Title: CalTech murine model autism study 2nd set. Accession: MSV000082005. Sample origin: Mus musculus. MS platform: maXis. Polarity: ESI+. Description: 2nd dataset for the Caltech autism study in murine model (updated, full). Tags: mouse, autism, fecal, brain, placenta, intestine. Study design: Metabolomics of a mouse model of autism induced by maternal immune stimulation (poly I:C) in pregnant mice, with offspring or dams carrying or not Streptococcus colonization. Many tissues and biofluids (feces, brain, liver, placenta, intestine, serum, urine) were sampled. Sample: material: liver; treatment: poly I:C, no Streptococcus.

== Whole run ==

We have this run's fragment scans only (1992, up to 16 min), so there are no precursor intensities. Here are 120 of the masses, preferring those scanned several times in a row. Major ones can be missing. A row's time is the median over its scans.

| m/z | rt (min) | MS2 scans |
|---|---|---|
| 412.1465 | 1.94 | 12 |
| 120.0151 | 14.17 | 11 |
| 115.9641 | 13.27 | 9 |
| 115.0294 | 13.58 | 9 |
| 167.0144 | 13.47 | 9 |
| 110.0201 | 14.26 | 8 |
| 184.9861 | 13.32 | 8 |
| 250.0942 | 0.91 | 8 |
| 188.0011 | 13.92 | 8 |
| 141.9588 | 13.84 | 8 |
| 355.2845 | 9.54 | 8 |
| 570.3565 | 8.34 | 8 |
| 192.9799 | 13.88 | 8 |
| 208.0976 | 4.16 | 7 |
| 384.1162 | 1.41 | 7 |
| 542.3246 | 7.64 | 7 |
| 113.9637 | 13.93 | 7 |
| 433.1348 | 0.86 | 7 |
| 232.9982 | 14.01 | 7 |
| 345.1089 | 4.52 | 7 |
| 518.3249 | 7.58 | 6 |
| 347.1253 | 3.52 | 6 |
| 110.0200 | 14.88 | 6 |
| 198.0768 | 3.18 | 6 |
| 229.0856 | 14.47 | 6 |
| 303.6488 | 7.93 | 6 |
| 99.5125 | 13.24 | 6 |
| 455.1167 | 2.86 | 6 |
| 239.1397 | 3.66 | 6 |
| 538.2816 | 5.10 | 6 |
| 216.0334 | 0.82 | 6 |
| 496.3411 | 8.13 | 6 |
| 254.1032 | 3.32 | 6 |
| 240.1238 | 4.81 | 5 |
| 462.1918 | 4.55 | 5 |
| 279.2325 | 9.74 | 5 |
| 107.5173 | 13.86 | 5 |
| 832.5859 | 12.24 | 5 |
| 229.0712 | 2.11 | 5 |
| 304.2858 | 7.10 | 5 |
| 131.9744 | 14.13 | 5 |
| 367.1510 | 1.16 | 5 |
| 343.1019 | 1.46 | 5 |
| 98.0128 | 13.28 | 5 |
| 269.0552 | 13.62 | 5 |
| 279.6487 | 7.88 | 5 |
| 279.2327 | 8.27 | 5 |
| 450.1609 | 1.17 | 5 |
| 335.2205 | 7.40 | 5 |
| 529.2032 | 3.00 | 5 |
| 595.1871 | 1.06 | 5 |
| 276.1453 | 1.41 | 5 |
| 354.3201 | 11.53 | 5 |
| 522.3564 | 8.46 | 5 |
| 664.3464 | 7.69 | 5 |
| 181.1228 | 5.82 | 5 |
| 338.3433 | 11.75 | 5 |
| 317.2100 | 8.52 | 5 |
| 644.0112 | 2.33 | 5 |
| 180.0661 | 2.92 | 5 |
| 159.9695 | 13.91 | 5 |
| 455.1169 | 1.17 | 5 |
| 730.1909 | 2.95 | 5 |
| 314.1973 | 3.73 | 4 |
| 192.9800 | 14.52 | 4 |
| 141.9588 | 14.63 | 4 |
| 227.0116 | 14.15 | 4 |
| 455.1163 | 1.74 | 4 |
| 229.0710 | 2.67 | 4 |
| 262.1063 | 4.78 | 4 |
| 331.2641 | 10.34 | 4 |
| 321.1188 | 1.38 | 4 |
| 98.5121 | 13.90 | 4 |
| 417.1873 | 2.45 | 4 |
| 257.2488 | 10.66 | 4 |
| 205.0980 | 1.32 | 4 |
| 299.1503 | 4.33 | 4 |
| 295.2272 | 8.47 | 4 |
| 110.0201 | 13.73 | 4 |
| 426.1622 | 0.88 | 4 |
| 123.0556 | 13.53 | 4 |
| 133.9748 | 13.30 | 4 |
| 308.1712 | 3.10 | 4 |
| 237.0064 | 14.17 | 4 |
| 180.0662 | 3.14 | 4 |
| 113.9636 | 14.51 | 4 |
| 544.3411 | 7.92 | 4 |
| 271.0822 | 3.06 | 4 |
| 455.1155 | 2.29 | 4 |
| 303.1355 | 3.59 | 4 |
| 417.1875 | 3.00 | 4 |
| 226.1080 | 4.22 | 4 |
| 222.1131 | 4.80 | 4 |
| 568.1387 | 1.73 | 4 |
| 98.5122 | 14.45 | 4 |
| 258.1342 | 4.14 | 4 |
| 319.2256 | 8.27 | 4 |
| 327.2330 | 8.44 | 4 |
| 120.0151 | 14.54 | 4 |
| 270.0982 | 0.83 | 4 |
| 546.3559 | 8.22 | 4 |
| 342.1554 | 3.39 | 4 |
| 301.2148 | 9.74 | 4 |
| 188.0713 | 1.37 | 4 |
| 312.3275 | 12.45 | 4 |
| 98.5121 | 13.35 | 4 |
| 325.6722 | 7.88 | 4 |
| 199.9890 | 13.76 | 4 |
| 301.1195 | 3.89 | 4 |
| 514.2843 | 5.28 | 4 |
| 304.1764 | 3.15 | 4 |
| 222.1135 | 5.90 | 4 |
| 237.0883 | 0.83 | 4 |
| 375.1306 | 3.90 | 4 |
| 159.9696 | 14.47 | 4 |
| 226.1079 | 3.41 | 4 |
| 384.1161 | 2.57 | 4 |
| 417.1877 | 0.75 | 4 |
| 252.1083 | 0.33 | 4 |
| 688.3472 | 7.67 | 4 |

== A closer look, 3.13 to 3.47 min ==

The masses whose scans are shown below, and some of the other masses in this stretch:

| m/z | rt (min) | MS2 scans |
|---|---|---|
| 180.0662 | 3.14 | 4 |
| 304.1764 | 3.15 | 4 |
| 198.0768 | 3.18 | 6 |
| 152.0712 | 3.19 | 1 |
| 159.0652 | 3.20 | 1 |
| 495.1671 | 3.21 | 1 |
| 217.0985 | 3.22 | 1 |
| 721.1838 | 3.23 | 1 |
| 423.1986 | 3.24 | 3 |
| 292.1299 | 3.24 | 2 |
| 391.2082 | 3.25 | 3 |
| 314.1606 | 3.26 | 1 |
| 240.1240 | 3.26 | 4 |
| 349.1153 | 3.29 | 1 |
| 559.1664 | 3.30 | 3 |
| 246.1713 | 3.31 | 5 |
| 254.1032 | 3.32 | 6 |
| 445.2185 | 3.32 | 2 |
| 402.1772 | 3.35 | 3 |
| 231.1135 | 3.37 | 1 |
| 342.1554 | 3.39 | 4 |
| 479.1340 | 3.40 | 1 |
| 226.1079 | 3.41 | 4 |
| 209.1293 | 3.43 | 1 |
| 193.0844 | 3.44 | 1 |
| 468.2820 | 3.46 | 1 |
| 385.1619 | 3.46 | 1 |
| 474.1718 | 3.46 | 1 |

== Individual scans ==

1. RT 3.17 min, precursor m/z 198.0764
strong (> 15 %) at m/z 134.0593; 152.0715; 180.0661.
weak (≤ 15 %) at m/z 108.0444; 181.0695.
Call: Likely formula C9H11NO4 ([M+H]+, ion C9H12NO4+).
Peak assignments: 108.0444 = C6H6NO+ loss of C3H6O3 | 152.0715 = C8H10NO2+ loss of CH2O2 | 180.0661 = C9H10NO3+ loss of H2O
Candidates for C9H11NO4 [M+H]+, with the chance of each: 2-[2-formyl-5-(hydroxymethyl)pyrrol-1-yl]propanoic acid, CC(C(=O)O)n1c(C=O)ccc1CO (in silico), p=0.07 | alapyridaine, CC(C(=O)[O-])[n+]1cc(O)ccc1CO, p=0.04 | something else, p=0.89

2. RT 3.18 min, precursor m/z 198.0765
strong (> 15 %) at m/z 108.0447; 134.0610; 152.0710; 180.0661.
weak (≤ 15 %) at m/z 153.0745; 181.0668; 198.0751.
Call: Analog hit: DIBOA | O=C1C(O)Oc2ccccc2N1O | [M+H]+ | delta +16.0313 | +CH4. That gives C9H11NO4 ([M+H]+). The scaffold is a hypothesis.
Peak assignments: 108.0447 = C6H6NO+ loss of C3H6O3 | 134.0610 = C8H8NO+ loss of CH2O2 + H2O | 152.0710 = C8H10NO2+ loss of CH2O2 | 180.0661 = C9H10NO3+ loss of H2O | 198.0751 = precursor

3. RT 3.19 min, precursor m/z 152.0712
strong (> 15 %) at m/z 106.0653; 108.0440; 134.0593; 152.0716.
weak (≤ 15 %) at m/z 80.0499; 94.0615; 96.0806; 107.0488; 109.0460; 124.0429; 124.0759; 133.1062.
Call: Composition C8H10NO2+; not identified further.
Peak assignments: 80.0499 = C5H6N+ loss of C3H4O2 | 96.0806 = C6H10N+ loss of C2O2 | 106.0653 = C7H8N+ loss of CH2O2 | 107.0488 = C7H7O+ loss of CH3NO | 108.0440 = C6H6NO+ loss of C2H4O | 124.0759 = C7H10NO+ loss of CO | 152.0716 = precursor
Candidates for C8H11NO3 [M+H-H2O]+, with the chance of each: 1-(2-hydroxyethyl)-5-(hydroxymethyl)pyrrole-2-carbaldehyde, O=Cc1ccc(CO)n1CCO, p=0.11 | something else, p=0.89

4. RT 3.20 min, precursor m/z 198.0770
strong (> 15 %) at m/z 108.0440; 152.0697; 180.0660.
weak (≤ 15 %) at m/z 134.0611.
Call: Likely formula C9H11NO4 ([M+H]+, ion C9H12NO4+).
Peak assignments: 108.0440 = C6H6NO+ loss of C3H6O3 | 134.0611 = C8H8NO+ loss of CH2O2 + H2O | 180.0660 = C9H10NO3+ loss of H2O
Candidates for C9H11NO4 [M+H]+, with the chance of each: 2-[2-formyl-5-(hydroxymethyl)pyrrol-1-yl]propanoic acid, CC(C(=O)O)n1c(C=O)ccc1CO (in silico), p=0.07 | alapyridaine, CC(C(=O)[O-])[n+]1cc(O)ccc1CO, p=0.04 | something else, p=0.89

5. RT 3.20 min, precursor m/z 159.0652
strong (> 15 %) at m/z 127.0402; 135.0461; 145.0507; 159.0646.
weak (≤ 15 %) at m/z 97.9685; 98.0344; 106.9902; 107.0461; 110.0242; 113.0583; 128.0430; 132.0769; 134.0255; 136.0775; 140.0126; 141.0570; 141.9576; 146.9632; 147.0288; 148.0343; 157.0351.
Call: Tentative formulas, best first: C7H11O4+, score 0.56. Top candidate: [M+H]+ of C7H10O4. Assuming C7H11O4+: fragments: 145.0507 C6H9O4+, 127.0402 C6H7O3+.

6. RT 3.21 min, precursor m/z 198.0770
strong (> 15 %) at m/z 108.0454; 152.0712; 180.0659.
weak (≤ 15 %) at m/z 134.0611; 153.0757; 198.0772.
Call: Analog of DIBOA (O=C1C(O)Oc2ccccc2N1O); mass difference +16.0313, +CH4. Formula C9H11NO4, [M+H]+. Treat the relationship as a lead only.
Peak assignments: 108.0454 = C6H6NO+ loss of C3H6O3 | 134.0611 = C8H8NO+ loss of CH2O2 + H2O | 152.0712 = C8H10NO2+ loss of CH2O2 | 180.0659 = C9H10NO3+ loss of H2O | 198.0772 = precursor

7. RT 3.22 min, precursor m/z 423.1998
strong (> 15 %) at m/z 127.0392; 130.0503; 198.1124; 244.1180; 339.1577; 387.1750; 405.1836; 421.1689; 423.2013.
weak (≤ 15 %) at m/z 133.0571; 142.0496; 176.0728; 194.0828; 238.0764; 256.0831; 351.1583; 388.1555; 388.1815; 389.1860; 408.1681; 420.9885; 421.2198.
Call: Best ion formula, uncertain: C17H31N2O10+. A better scan would help confirm this.

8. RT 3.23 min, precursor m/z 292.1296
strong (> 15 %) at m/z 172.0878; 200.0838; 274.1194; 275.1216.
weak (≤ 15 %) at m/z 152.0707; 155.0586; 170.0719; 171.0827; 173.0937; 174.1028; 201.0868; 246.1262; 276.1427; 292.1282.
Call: Likely formula C14H17N3O4 ([M+H]+, ion C14H18N3O4+).
Peak assignments: 152.0707 = C8H10NO2+ | 155.0586 = C7H9NO3+• | 170.0719 = C10H8N3+ | 172.0878 = C10H10N3+ | 174.1028 = C10H12N3+ | 200.0838 = C13H12O2+• | 274.1194 = C14H16N3O3+ loss of H2O | 292.1282 = precursor

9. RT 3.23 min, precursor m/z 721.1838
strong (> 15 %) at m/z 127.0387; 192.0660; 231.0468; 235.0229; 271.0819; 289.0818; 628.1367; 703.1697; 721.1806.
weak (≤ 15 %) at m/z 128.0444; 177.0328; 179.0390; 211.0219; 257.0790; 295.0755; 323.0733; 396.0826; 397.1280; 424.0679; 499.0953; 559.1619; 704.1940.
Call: Ion C29H36F2N2O15P+; neutral C29H35F2N2O15P, RDBE 13; structure open.
Peak assignments: 127.0387 = C6H7O3+ | 703.1697 = C29H34F2N2O14P+ loss of H2O | 721.1806 = precursor

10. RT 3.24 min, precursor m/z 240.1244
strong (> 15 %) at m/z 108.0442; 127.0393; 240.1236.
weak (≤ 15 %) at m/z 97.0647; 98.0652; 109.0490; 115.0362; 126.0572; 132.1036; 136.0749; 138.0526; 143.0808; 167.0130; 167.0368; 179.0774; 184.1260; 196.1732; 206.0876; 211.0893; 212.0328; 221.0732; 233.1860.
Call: Likely formula C12H17NO4 ([M+H]+, ion C12H18NO4+). A better scan would help confirm this.
Peak assignments: 97.0647 = C6H9O+ | 108.0442 = C6H6NO+ | 127.0393 = C6H7O3+ | 240.1236 = precursor

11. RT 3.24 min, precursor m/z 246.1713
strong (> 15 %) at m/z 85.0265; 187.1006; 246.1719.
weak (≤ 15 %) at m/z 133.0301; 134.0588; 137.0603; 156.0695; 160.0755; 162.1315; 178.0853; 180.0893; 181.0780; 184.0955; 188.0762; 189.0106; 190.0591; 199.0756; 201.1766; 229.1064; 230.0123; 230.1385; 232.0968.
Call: Composition C12H24NO4+; not identified further. A better scan would help confirm this.

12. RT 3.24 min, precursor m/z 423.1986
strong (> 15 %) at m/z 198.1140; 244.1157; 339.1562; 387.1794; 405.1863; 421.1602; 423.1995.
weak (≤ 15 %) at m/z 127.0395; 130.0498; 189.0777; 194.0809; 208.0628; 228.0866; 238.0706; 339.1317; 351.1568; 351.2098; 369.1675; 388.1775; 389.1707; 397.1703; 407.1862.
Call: Best ion formula, uncertain: C17H31N2O10+. A better scan would help confirm this.
Peak assignments: 127.0395 = C6H7O3+ | 130.0498 = C5H8NO3+ | 194.0809 = C10H12NO3+ | 198.1140 = C10H16NO3+ | 208.0628 = C13H8N2O+• | 228.0866 = C10H14NO5+ | 339.1317 = C16H21NO7+• | 339.1562 = C16H23N2O6+ | 351.1568 = C17H23N2O6+ | 369.1675 = C17H25N2O7+ loss of 3 H2O | 387.1794 = C17H27N2O8+ loss of 2 H2O | 389.1707 = C17H27NO9+• | 405.1863 = C17H29N2O9+ loss of H2O | 423.1995 = precursor

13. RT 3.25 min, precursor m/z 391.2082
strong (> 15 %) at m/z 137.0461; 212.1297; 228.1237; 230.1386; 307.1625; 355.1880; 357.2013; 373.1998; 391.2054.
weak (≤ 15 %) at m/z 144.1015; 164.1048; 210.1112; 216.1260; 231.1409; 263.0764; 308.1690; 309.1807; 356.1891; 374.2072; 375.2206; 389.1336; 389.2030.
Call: Losses from the precursor: 2 H2O to 355.1880. Tentative formulas, best first: C17H31N2O8+, score 0.75. Top candidate: [M+H]+ of C17H30N2O8. Assuming C17H31N2O8+: fragment formulas: 373.1998 C17H29N2O7+, 355.1880 C17H27N2O6+, 309.1807 C16H25N2O4+, 263.0764 C10H15O8+, 230.1386 C11H20NO4+, 228.1237 C11H18NO4+, 212.1297 C11H18NO3+, 144.1015 C7H14NO2+.

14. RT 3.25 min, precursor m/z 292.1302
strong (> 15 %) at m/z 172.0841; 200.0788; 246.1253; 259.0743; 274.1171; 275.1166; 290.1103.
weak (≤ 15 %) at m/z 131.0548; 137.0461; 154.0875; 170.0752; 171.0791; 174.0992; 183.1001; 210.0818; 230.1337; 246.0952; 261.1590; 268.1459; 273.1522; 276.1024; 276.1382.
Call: Best ion formula, uncertain: C14H18N3O4+. A better scan would help confirm this.

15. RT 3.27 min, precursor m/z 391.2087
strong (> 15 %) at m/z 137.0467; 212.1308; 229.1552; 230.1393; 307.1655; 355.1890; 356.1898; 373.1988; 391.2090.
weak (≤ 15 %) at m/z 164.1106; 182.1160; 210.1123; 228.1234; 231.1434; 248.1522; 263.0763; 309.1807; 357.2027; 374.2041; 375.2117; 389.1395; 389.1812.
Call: Likely formula C17H30N2O8 ([M+H]+, ion C17H31N2O8+). Class: Carboxylic acids and derivatives.
Peak assignments: 137.0467 = C7H7NO2+• | 210.1123 = C11H16NO3+ | 212.1308 = C14H16N2+• | 228.1234 = C11H18NO4+ | 229.1552 = C11H21N2O3+ | 230.1393 = C11H20NO4+ | 248.1522 = C14H20N2O2+• | 263.0763 = C10H15O8+ | 307.1655 = C16H23N2O4+ | 309.1807 = C16H25N2O4+ | 355.1890 = C17H27N2O6+ loss of 2 H2O | 373.1988 = C17H29N2O7+ loss of H2O | 391.2090 = precursor

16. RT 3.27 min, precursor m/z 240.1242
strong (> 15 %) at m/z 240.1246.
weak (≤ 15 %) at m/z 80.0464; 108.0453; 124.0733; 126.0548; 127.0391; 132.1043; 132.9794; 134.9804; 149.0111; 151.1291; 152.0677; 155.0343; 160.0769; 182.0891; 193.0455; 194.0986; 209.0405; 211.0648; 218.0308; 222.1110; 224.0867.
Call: Likely formula C12H17NO4 ([M+H]+, ion C12H18NO4+).

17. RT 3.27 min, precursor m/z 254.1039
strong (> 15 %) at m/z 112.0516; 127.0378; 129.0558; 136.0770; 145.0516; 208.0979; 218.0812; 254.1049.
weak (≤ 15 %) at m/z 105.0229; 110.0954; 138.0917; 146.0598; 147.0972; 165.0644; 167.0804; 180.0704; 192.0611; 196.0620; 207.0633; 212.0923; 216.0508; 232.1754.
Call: Losses from the precursor: CH2O2 to 208.0979. Tentative formulas, best first: C12H16NO5+, score 0.66. Top candidate: [M+H]+ of C12H15NO5. Assuming C12H16NO5+: fragment formulas: 218.0812 C12H12NO3+, 212.0923 C10H14NO4+, 208.0979 C11H14NO3+, 196.0620 C9H10NO4+, 146.0598 C9H8NO+, 138.0917 C8H12NO+, 136.0770 C8H10NO+, 129.0558 C6H9O3+.

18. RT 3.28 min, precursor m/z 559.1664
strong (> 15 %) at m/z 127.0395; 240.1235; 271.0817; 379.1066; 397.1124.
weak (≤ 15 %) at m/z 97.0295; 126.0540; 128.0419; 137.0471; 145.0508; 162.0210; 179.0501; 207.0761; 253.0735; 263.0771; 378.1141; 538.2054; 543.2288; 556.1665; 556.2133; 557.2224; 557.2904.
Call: Best ion formula, uncertain: C24H31O15+.
Peak assignments: 97.0295 = C5H5O2+ | 127.0395 = C6H7O3+ | 145.0508 = C6H9O4+ | 179.0501 = C13H7O+ | 263.0771 = C10H15O8+ | 271.0817 = C12H15O7+ | 397.1124 = C18H21O10+

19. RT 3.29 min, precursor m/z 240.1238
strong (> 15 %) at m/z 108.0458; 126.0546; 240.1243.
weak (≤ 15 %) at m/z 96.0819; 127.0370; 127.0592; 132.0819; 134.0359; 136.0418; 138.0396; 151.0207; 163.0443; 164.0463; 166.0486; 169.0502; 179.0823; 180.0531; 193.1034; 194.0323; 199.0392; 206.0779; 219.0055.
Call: Best ion formula, uncertain: C12H18NO4+. A better scan would help confirm this.

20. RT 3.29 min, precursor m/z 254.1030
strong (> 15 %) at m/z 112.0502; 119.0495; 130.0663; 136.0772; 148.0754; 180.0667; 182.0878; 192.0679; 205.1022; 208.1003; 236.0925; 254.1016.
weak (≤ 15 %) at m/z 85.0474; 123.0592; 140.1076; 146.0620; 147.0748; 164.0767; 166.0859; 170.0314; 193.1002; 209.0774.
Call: Likely formula C12H15NO5 ([M+H]+, ion C12H16NO5+). Much of the strong signal is not assigned to this ion.

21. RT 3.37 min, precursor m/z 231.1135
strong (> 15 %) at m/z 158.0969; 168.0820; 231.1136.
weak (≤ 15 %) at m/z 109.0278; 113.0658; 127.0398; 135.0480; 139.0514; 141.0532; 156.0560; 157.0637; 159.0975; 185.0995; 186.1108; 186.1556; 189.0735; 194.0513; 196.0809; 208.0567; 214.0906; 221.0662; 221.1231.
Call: Composition C13H15N2O2+; not identified further.
Peak assignments: 109.0278 = C6H5O2+ | 139.0514 = C6H7N2O2+ loss of C7H8 | 158.0969 = C11H12N+ loss of C2H3NO2 | 168.0820 = C12H10N+ loss of CH5NO2 | 231.1136 = precursor
Candidates for C13H14N2O2 [M+H]+, with the chance of each: Tetrahydroharman-3-carboxylic acid, CC1NC(C(=O)O)Cc2c1[nH]c1ccccc21, p=0.14 | something else, p=0.86

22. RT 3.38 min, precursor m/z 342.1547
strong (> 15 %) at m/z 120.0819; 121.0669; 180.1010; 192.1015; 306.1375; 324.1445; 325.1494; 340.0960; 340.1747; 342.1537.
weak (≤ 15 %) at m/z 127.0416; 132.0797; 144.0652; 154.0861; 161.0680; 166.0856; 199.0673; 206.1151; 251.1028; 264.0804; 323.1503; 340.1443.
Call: Best ion formula, uncertain: C16H24NO7+. A better scan would help confirm this.

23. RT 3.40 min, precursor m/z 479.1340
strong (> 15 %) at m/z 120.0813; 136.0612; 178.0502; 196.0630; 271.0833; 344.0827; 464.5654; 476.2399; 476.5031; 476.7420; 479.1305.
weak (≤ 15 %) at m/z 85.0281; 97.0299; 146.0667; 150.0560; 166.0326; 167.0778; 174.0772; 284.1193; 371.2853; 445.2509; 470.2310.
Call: Fragments with one fitting formula: 120.0813 C8H10N+, 85.0281 C4H5O2+.

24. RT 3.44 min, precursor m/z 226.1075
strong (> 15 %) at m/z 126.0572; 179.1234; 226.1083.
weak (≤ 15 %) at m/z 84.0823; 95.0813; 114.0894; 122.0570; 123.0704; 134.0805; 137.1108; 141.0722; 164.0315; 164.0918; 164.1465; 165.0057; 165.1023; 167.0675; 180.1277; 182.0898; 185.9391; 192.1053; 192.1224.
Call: Best ion formula, uncertain: C11H16NO4+. A better scan would help confirm this.

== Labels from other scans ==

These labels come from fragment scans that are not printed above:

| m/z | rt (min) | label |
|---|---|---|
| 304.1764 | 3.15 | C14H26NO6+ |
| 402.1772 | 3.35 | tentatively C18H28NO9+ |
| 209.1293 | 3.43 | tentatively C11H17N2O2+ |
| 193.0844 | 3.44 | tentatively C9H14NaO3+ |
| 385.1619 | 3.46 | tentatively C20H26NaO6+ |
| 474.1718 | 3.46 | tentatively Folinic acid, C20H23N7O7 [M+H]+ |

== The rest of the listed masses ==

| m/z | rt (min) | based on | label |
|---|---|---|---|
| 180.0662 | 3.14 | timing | probably [M+H-H2O]+ of the molecule that gives 198.0768 (C9H11NO4) |
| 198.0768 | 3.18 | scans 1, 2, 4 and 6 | probably C9H11NO4 [M+H]+ |
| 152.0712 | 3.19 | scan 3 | C8H10NO2+ |
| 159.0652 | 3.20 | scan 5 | unlabelled |
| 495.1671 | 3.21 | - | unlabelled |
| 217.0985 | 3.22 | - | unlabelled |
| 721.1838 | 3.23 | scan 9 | C29H36F2N2O15P+ |
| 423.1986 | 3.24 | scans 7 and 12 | tentatively C17H31N2O10+ |
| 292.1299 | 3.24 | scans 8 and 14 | probably C14H17N3O4 [M+H]+ |
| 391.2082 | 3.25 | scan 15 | probably C17H30N2O8 [M+H]+ |
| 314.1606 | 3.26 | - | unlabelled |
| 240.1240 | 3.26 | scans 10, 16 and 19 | probably C12H17NO4 [M+H]+ |
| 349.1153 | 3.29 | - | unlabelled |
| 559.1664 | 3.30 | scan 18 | tentatively C24H31O15+ |
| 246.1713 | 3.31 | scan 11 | probably C12H24NO4+ |
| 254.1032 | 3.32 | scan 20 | probably C12H15NO5 [M+H]+ (the spectrum may be mixed) |
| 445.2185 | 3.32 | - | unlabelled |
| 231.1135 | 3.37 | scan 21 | C13H15N2O2+ |
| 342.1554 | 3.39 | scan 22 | tentatively C16H24NO7+ |
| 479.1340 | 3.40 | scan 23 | unlabelled |
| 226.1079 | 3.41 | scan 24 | tentatively C11H16NO4+ |
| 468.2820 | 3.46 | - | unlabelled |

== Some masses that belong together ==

- At 3.18 min, 2 masses probably come from one molecule, C9H11NO4: 198.0768 [M+H]+ and 180.0662 [M+H-H2O]+.